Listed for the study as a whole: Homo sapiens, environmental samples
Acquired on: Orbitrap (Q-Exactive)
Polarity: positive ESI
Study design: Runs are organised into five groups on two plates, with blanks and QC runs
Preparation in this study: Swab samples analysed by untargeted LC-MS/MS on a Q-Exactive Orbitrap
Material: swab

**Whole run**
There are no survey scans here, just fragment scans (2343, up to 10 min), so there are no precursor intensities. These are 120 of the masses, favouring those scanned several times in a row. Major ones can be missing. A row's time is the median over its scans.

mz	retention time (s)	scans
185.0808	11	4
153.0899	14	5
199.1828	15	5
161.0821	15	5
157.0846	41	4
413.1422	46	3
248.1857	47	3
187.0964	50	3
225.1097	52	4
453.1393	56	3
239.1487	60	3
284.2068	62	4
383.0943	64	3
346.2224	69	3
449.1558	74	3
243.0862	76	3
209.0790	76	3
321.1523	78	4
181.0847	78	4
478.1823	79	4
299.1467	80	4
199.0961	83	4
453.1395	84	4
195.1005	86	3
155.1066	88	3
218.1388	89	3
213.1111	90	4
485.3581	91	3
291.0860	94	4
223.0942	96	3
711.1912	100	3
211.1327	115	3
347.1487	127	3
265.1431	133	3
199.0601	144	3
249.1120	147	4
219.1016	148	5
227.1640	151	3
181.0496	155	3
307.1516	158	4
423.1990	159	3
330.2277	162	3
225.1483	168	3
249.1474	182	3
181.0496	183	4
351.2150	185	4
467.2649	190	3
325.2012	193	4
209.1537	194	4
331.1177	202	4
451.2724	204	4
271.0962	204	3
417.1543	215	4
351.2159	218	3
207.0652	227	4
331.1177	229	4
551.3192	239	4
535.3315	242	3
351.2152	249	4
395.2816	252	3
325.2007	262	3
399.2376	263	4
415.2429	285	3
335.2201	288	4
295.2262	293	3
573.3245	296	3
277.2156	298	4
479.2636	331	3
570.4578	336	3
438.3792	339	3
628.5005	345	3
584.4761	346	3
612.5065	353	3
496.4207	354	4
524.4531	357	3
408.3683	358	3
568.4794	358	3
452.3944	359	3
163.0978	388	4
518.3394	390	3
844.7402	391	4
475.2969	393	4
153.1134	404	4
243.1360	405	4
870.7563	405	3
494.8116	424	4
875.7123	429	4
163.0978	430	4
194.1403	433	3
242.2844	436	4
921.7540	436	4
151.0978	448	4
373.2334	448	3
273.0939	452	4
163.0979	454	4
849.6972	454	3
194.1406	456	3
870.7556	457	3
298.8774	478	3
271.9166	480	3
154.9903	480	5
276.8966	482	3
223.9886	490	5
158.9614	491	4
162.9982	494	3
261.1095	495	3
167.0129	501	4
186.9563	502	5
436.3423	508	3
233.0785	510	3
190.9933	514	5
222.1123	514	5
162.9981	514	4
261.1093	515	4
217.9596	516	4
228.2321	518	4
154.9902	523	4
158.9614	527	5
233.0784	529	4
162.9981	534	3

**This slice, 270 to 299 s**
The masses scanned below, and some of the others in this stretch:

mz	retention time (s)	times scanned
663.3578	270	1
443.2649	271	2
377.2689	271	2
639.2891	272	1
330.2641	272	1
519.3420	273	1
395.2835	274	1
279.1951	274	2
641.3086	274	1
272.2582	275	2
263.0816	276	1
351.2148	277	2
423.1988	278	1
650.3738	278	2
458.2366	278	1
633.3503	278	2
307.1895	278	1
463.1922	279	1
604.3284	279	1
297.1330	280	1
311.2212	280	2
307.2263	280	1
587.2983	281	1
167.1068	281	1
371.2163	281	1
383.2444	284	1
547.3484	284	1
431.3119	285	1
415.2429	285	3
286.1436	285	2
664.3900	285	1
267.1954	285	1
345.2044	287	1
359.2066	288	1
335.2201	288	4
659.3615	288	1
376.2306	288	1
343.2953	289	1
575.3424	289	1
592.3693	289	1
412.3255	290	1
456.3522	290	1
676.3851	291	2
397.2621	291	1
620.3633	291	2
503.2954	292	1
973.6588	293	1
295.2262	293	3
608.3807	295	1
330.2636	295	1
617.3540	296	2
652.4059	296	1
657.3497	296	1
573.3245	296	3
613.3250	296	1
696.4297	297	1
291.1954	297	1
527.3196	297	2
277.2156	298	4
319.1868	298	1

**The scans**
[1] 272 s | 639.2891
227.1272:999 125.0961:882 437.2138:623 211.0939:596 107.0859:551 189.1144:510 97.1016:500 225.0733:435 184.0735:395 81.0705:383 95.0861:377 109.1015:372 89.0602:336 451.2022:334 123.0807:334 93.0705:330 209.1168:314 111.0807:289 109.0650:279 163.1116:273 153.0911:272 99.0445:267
Small ions: 163.1116 C11H15O+, 111.0807 C7H11O+, 109.1015 C8H13+, 109.0650 C7H9O+, 107.0859 C8H11+, 99.0445 C5H7O2+, 97.1016 C7H13+, 95.0861 C7H11+, 93.0705 C7H9+, 89.0602 C4H9O2+, 81.0705 C6H9+. Tentative formulas, best first: C32H44N2NaO10+, score 0.12. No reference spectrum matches.

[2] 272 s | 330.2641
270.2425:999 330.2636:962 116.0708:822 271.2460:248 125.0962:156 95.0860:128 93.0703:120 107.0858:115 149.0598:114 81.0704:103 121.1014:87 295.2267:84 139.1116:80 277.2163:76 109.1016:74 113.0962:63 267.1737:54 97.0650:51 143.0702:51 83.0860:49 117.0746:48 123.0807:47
C18H36NO4+; most likely C18H35NO4 as [M+H]+. No structure assigned.
Peak formulas, by exact mass: 81.0704 C6H9+ | 83.0860 C6H11+ | 93.0703 C7H9+ | 95.0860 C7H11+ | 97.0650 C6H9O+ | 107.0858 C8H11+ | 109.1016 C8H13+ | 113.0962 C7H13O+ | 116.0708 C5H10NO2+ | 121.1014 C9H13+ | 139.1116 C9H15O+ loss of C9H21NO3 | 143.0702 C7H11O3+ loss of C11H25NO | 149.0598 C9H9O2+ | 270.2425 C16H32NO2+ loss of C2H4O2 | 277.2163 C18H29O2+ loss of 2 H2O + NH3 | 295.2267 C18H31O3+ loss of H2O + NH3 | 330.2636 C18H36NO4+ (precursor)
Structure candidates for C18H35NO4 [M+H]+, most likely first: CCCCCCCCCCCCNC(C(=O)O)C(C)OC(C)=O (0.22) | 3-[2-carboxyethyl(dodecyl)amino]propanoic acid, CCCCCCCCCCCCN(CCC(=O)O)CCC(=O)O (0.09) | something else (0.69)

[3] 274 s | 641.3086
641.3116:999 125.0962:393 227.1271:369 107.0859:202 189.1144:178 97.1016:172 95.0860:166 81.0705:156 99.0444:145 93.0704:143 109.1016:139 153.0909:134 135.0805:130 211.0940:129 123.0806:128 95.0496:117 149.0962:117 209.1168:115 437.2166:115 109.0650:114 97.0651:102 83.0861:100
Small ions: 149.0962 C10H13O+, 109.1016 C8H13+, 109.0650 C7H9O+, 107.0859 C8H11+, 99.0444 C5H7O2+, 97.1016 C7H13+, 97.0651 C6H9O+, 95.0860 C7H11+, 95.0496 C6H7O+, 93.0704 C7H9+, 83.0861 C6H11+, 81.0705 C6H9+. Tentative formulas, best first: C37H46NaO8+, score 0.19. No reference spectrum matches.

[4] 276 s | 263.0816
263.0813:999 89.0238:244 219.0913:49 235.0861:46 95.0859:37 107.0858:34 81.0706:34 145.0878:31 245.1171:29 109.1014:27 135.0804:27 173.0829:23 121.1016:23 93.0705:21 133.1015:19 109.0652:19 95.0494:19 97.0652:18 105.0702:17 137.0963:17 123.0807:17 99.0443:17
Losses from the precursor: CO to 235.0861, CO2 to 219.0913. Tentative formulas, best first: C9H21KO4P+, score 0.79. Top candidate: [M+K]+ of C9H21O4P. Under C9H21KO4P+: fragment formulas: 235.0861 C8H21KO3P+, 137.0963 C9H13O+, 121.1016 C9H13+, 109.1014 C8H13+, 109.0652 C7H9O+, 107.0858 C8H11+, 105.0702 C8H9+, 97.0652 C6H9O+, 95.0859 C7H11+, 95.0494 C6H7O+, 93.0705 C7H9+, 81.0706 C6H9+. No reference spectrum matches.

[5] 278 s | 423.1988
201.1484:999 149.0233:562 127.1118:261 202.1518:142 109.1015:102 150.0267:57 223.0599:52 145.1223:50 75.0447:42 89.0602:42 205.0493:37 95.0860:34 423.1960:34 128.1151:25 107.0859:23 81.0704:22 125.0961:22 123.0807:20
Ion formula probably C20H32NaO8+. This ion alone may not settle the call.
Peak formulas, by exact mass: 75.0447 C3H7O2+ | 89.0602 C4H9O2+ | 109.1015 C8H13+ | 127.1118 C8H15O+ | 145.1223 C8H17O2+ | 149.0233 C8H5O3+ | 201.1484 C11H21O3+ | 223.0599 C11H11O5+ | 423.1960 C20H32NaO8+ (precursor)

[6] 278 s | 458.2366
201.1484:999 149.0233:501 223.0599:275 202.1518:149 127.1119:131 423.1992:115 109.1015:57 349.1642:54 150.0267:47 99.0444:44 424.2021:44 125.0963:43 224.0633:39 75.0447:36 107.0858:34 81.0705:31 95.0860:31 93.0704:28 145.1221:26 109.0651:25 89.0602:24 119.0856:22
Losses from the precursor: H2O + NH3 to 423.1992. Small ions: 127.1119 C8H15O+, 109.1015 C8H13+. Formula: undetermined. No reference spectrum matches.

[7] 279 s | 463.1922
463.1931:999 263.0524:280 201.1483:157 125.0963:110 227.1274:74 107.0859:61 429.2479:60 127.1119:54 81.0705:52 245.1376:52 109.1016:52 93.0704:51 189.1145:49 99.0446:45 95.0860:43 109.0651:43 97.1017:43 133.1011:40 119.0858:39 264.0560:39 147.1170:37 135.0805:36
Small ions: 147.1170 C11H15+, 133.1011 C10H13+, 127.1119 C8H15O+, 119.0858 C9H11+, 109.1016 C8H13+, 109.0651 C7H9O+, 107.0859 C8H11+, 99.0446 C5H7O2+, 97.1017 C7H13+, 95.0860 C7H11+, 93.0704 C7H9+, 81.0705 C6H9+. Formula: undetermined. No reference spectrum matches.

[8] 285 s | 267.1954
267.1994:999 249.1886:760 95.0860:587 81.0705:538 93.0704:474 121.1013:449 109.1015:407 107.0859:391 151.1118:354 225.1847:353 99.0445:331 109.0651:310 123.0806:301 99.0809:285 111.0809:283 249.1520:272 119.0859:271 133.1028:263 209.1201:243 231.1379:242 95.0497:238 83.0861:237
Losses from the precursor: C2H2O to 225.1847. Small ions: 151.1118 C10H15O+, 121.1013 C9H13+, 119.0859 C9H11+, 111.0809 C7H11O+, 109.1015 C8H13+, 109.0651 C7H9O+, 107.0859 C8H11+, 99.0809 C6H11O+, 99.0445 C5H7O2+, 95.0860 C7H11+, 95.0497 C6H7O+, 93.0704 C7H9+, 83.0861 C6H11+, 81.0705 C6H9+. Formula: undetermined. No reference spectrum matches.

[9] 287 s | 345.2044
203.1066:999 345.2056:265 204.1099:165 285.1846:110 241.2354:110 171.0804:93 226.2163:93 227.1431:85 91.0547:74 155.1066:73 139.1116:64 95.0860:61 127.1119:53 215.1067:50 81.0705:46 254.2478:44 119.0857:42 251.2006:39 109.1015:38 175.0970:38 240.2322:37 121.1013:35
Ion formula probably C21H29O4+.
Peak formulas, by exact mass: 81.0705 C6H9+ | 91.0547 C7H7+ | 95.0860 C7H11+ | 119.0857 C9H11+ | 127.1119 C8H15O+ | 139.1116 C9H15O+ | 155.1066 C9H15O2+ loss of C12H14O2 | 171.0804 C12H11O+ loss of C9H18O3 | 203.1066 C13H15O2+ loss of C8H14O2 | 215.1067 C14H15O2+ loss of C7H14O2 | 227.1431 C16H19O+ loss of C5H10O3 | 285.1846 C19H25O2+ loss of C2H4O2 | 345.2056 C21H29O4+ (precursor)

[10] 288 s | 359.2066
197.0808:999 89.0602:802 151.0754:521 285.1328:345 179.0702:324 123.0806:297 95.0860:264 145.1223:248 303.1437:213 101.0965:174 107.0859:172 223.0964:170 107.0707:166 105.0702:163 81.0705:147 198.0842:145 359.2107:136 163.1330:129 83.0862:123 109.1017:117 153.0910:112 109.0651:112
C18H31O7+; most likely C18H30O7 as [M+H]+. No structure assigned.
Peak formulas, by exact mass: 81.0705 C6H9+ | 83.0862 C6H11+ | 89.0602 C4H9O2+ | 95.0860 C7H11+ | 101.0965 C6H13O+ | 105.0702 C8H9+ | 107.0707 C4H11O3+ | 107.0859 C8H11+ | 109.0651 C7H9O+ | 109.1017 C8H13+ | 145.1223 C8H17O2+ | 151.0754 C9H11O2+ | 153.0910 C9H13O2+ | 163.1330 C8H19O3+ loss of C10H12O4 | 179.0702 C10H11O3+ | 197.0808 C10H13O4+ loss of C8H18O3 | 285.1328 C14H21O6+ loss of C4H10O | 303.1437 C14H23O7+ loss of C4H8 | 359.2107 C18H31O7+ (precursor)

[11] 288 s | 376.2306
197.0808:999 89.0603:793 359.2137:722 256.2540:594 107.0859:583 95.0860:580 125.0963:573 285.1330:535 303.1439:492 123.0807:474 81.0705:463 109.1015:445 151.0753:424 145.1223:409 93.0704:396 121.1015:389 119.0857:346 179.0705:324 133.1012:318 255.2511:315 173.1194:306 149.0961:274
Small ions: 149.0961 C10H13O+, 145.1223 C8H17O2+, 133.1012 C10H13+, 121.1015 C9H13+, 119.0857 C9H11+, 109.1015 C8H13+, 107.0859 C8H11+, 95.0860 C7H11+, 93.0704 C7H9+, 89.0603 C4H9O2+, 81.0705 C6H9+. Formula: undetermined. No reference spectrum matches.

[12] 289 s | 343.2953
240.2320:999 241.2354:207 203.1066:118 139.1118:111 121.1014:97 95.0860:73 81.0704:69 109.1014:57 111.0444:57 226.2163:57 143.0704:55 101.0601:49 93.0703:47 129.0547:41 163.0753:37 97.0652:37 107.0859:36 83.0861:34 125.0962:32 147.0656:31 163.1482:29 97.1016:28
The ion is C19H39N2O3+.
Peak formulas, by exact mass: 81.0704 C6H9+ | 93.0703 C7H9+ | 95.0860 C7H11+ | 101.0601 C5H9O2+ | 109.1014 C8H13+ | 111.0444 C6H7O2+ | 121.1014 C9H13+ | 129.0547 C6H9O3+ | 139.1118 C9H15O+ | 143.0704 C7H11O3+ | 226.2163 C14H28NO+ loss of C5H11NO2 | 240.2320 C15H30NO+ loss of C4H9NO2

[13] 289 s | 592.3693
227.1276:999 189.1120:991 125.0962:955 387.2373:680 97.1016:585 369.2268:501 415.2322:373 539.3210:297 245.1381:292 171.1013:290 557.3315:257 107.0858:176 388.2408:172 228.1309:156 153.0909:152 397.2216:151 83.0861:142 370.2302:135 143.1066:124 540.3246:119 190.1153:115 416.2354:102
C29H54NO11+; most likely C29H50O11 as [M+NH4]+. No structure assigned.
Peak formulas, by exact mass: 83.0861 C6H11+ | 97.1016 C7H13+ | 107.0858 C8H11+ | 143.1066 C8H15O2+ | 153.0909 C9H13O2+ | 171.1013 C9H15O3+ | 189.1120 C9H17O4+ | 227.1276 C12H19O4+ | 245.1381 C12H21O5+ | 369.2268 C20H33O6+ | 387.2373 C20H35O7+ | 415.2322 C21H35O8+ loss of C8H19NO3 | 539.3210 C29H47O9+ loss of 2 H2O + NH3 | 557.3315 C29H49O10+ loss of H2O + NH3

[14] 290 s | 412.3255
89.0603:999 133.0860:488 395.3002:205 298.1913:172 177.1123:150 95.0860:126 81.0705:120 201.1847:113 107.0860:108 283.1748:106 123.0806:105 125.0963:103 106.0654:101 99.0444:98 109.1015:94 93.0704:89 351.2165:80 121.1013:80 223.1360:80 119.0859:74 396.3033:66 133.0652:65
C20H46NO7+; most likely C20H42O7 as [M+NH4]+. No structure assigned.
Peak formulas, by exact mass: 81.0705 C6H9+ | 89.0603 C4H9O2+ | 93.0704 C7H9+ | 95.0860 C7H11+ | 99.0444 C5H7O2+ | 107.0860 C8H11+ | 109.1015 C8H13+ | 119.0859 C9H11+ | 121.1013 C9H13+ | 133.0652 C9H9O+ | 133.0860 C6H13O3+ | 177.1123 C8H17O4+ | 201.1847 C12H25O2+ | 283.1748 C12H27O7+ loss of C8H19N | 395.3002 C20H43O7+ loss of NH3
Structure candidates for C20H42O7 [M+NH4]+, most likely first: CCCCCCCCOCCOCCOCCOCCOCCOCCO (0.38) | CCCCC(CC)COCCOCCOCCOCCOCCOCCO (0.04) | something else (0.58)

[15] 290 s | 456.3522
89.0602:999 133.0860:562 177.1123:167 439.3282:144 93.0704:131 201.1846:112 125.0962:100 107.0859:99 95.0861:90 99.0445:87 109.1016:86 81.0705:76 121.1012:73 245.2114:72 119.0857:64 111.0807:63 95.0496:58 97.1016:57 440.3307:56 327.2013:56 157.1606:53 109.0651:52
C22H50NO8+; most likely C22H46O8 as [M+NH4]+. No structure assigned.
Peak formulas, by exact mass: 81.0705 C6H9+ | 89.0602 C4H9O2+ | 93.0704 C7H9+ | 95.0496 C6H7O+ | 95.0861 C7H11+ | 97.1016 C7H13+ | 99.0445 C5H7O2+ | 107.0859 C8H11+ | 109.0651 C7H9O+ | 109.1016 C8H13+ | 111.0807 C7H11O+ | 119.0857 C9H11+ | 121.1012 C9H13+ | 133.0860 C6H13O3+ | 177.1123 C8H17O4+ | 201.1846 C12H25O2+ | 245.2114 C14H29O3+ | 327.2013 C14H31O8+ loss of C8H19N | 439.3282 C22H47O8+ loss of NH3
Structure candidates for C22H46O8 [M+NH4]+, most likely first: CCCCCCCCOCCOCCOCCOCCOCCOCCOCCO (0.50) | CCCCC(CC)COCCOCCOCCOCCOCCOCCOCCO (0.07) | something else (0.43)

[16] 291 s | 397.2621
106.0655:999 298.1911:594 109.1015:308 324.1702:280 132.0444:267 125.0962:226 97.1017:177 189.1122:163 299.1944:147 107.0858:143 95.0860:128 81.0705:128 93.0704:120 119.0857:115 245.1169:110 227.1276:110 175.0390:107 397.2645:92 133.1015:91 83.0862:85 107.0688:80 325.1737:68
C23H33N4O2+; most likely C23H32N4O2 as [M+H]+. No structure assigned. Class: Benzene and substituted derivatives.
Peak formulas, by exact mass: 81.0705 C6H9+ | 83.0862 C6H11+ | 93.0704 C7H9+ | 95.0860 C7H11+ | 97.1017 C7H13+ | 106.0655 C7H8N+ | 107.0858 C8H11+ | 109.1015 C8H13+ | 119.0857 C9H11+ | 132.0444 C8H6NO+ | 133.1015 C10H13+ | 245.1169 C13H15N3O2+• | 298.1911 C18H24N3O+ loss of C5H9NO | 324.1702 C19H22N3O2+ loss of C4H11N | 397.2645 C23H33N4O2+ (precursor)
Structure candidates for C23H32N4O2 [M+H]+, most likely first: CCCCNC(=O)Nc1ccc(Cc2ccc(NC(=O)NCCCC)cc2)cc1 (0.43) | CC(C)CNC(=O)Nc1ccc(Cc2ccc(NC(=O)NCC(C)C)cc2)cc1 (0.05) | something else (0.52)

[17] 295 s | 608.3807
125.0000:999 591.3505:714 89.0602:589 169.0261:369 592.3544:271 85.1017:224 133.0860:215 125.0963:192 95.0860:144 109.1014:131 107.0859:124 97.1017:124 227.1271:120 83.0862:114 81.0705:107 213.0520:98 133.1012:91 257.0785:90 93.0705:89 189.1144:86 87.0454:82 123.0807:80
Small ions: 133.1012 C10H13+, 133.0860 C6H13O3+, 109.1014 C8H13+, 107.0859 C8H11+, 97.1017 C7H13+, 95.0860 C7H11+, 93.0705 C7H9+, 89.0602 C4H9O2+, 85.1017 C6H13+, 83.0862 C6H11+, 81.0705 C6H9+. Formula: undetermined. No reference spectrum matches.

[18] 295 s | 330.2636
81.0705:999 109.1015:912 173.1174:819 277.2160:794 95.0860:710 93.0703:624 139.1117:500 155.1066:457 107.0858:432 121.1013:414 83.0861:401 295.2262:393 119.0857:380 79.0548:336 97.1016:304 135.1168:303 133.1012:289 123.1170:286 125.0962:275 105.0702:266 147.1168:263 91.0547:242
C18H36NO4+; most likely C18H32O4 as [M+NH4]+. No structure assigned.
Peak formulas, by exact mass: 79.0548 C6H7+ | 81.0705 C6H9+ | 83.0861 C6H11+ | 91.0547 C7H7+ | 93.0703 C7H9+ | 95.0860 C7H11+ | 97.1016 C7H13+ | 105.0702 C8H9+ | 107.0858 C8H11+ | 109.1015 C8H13+ | 119.0857 C9H11+ | 121.1013 C9H13+ | 123.1170 C9H15+ | 133.1012 C10H13+ | 135.1168 C10H15+ | 139.1117 C9H15O+ loss of C9H21NO3 | 147.1168 C11H15+ | 155.1066 C9H15O2+ loss of C9H21NO2 | 173.1174 C9H17O3+ loss of C9H19NO | 277.2160 C18H29O2+ loss of 2 H2O + NH3 | 295.2262 C18H31O3+ loss of H2O + NH3

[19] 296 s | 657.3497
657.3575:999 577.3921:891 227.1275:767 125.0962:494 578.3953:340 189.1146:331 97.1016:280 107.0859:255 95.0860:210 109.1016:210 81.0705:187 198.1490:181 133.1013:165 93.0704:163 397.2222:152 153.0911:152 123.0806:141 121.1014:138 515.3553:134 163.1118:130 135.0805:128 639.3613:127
Losses from the precursor: SO3 to 577.3921. Small ions: 163.1118 C11H15O+, 133.1013 C10H13+, 121.1014 C9H13+, 109.1016 C8H13+, 107.0859 C8H11+, 97.1016 C7H13+, 95.0860 C7H11+, 93.0704 C7H9+, 81.0705 C6H9+. Formula: undetermined. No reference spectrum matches.

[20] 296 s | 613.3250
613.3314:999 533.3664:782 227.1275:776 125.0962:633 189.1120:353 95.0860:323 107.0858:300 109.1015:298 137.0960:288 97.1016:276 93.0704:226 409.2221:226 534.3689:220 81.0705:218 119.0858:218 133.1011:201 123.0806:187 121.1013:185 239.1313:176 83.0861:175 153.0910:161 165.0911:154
Small ions: 137.0960 C9H13O+, 133.1011 C10H13+, 121.1013 C9H13+, 119.0858 C9H11+, 109.1015 C8H13+, 107.0858 C8H11+, 97.1016 C7H13+, 95.0860 C7H11+, 93.0704 C7H9+, 83.0861 C6H11+, 81.0705 C6H9+. Formula: undetermined. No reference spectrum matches.

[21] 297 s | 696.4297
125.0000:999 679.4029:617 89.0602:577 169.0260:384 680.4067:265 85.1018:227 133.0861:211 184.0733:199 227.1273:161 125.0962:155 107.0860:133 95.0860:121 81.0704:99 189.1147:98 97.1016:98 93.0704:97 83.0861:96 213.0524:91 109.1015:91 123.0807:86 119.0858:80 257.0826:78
Best formula C35H63NO11 as [M+Na]+; not identified further.
Peak formulas, by exact mass: 81.0704 C6H9+ | 83.0861 C6H11+ | 85.1018 C6H13+ | 89.0602 C4H9O2+ | 93.0704 C7H9+ | 95.0860 C7H11+ | 97.1016 C7H13+ | 107.0860 C8H11+ | 109.1015 C8H13+ | 119.0858 C9H11+ | 133.0861 C6H13O3+ | 227.1273 C12H19O4+ | 679.4029 C35H60NaO11+ loss of NH3

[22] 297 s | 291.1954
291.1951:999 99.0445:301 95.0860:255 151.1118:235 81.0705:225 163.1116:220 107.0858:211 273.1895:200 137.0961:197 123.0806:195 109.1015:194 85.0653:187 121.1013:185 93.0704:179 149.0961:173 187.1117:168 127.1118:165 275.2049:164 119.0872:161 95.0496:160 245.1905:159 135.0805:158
The ion is C18H27O3+.
Peak formulas, by exact mass: 81.0705 C6H9+ | 85.0653 C5H9O+ | 93.0704 C7H9+ loss of C11H18O3 | 95.0496 C6H7O+ loss of C12H20O2 | 95.0860 C7H11+ loss of C11H16O3 | 99.0445 C5H7O2+ loss of C13H20O | 107.0858 C8H11+ loss of C10H16O3 | 109.1015 C8H13+ loss of C10H14O3 | 121.1013 C9H13+ loss of C9H14O3 | 127.1118 C8H15O+ loss of C10H12O2 | 137.0961 C9H13O+ loss of C9H14O2 | 149.0961 C10H13O+ loss of C8H14O2 | 151.1118 C10H15O+ loss of C8H12O2 | 163.1116 C11H15O+ loss of C7H12O2 | 187.1117 C13H15O+ loss of C5H12O2 | 245.1905 C17H25O+ loss of CH2O2 | 291.1951 C18H27O3+ (precursor)

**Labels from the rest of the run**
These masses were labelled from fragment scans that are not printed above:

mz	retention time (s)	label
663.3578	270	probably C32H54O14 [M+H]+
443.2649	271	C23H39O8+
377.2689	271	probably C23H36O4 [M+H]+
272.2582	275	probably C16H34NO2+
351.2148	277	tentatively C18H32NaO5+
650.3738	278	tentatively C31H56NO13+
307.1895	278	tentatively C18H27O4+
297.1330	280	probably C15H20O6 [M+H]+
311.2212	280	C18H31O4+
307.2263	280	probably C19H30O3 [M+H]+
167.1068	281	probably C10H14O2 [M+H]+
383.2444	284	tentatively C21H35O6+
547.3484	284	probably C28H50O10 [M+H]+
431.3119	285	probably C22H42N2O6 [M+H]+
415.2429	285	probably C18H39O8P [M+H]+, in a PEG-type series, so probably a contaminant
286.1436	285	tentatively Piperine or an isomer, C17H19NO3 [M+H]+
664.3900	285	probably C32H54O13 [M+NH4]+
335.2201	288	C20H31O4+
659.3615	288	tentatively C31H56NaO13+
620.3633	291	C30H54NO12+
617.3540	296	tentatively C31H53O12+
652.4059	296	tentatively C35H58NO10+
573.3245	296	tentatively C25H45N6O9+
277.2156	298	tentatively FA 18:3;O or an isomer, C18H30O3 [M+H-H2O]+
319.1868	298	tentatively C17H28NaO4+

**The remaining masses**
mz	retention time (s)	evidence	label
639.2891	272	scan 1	unknown
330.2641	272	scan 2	probably C18H35NO4 [M+H]+
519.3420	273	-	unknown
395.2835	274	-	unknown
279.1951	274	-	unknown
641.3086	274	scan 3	unknown
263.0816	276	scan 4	unknown
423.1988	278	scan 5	tentatively C20H32NaO8+
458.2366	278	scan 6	unknown
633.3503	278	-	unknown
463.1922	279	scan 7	unknown
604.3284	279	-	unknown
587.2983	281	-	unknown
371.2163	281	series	likely an ethoxylated polymer, in a series 44.026 Da apart in neutral mass
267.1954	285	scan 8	unknown
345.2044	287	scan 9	tentatively C21H29O4+
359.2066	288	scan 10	probably C18H30O7 [M+H]+
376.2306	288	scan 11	unknown
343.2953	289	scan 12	C19H39N2O3+
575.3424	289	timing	probably [M+H]+ of the molecule that gives 592.3693 (C29H50O11)
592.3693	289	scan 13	probably C29H50O11 [M+NH4]+
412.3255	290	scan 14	probably C20H42O7 [M+NH4]+
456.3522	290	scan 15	probably C22H46O8 [M+NH4]+
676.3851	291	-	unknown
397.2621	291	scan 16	probably C23H32N4O2 [M+H]+
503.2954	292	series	likely an ethoxylated polymer, in a series 44.026 Da apart in neutral mass
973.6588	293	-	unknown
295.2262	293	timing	probably [M+H]+ of the molecule that gives 277.2156 (tentatively FA 18:3;O or an isomer)
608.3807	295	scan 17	unknown
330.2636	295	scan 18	probably C18H32O4 [M+NH4]+
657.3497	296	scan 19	unknown
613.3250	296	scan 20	unknown
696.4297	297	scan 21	probably C35H63NO11 [M+Na]+
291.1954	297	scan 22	C18H27O3+
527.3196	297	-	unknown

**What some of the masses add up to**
- At 289 s, 2 masses probably come from one molecule, C29H50O11: 592.3693 [M+NH4]+ and 575.3424 [M+H]+.
- At 298 s, 2 masses probably come from one molecule, tentatively FA 18:3;O or an isomer (C18H30O3): 277.2156 [M+H-H2O]+ and 295.2262 [M+H]+.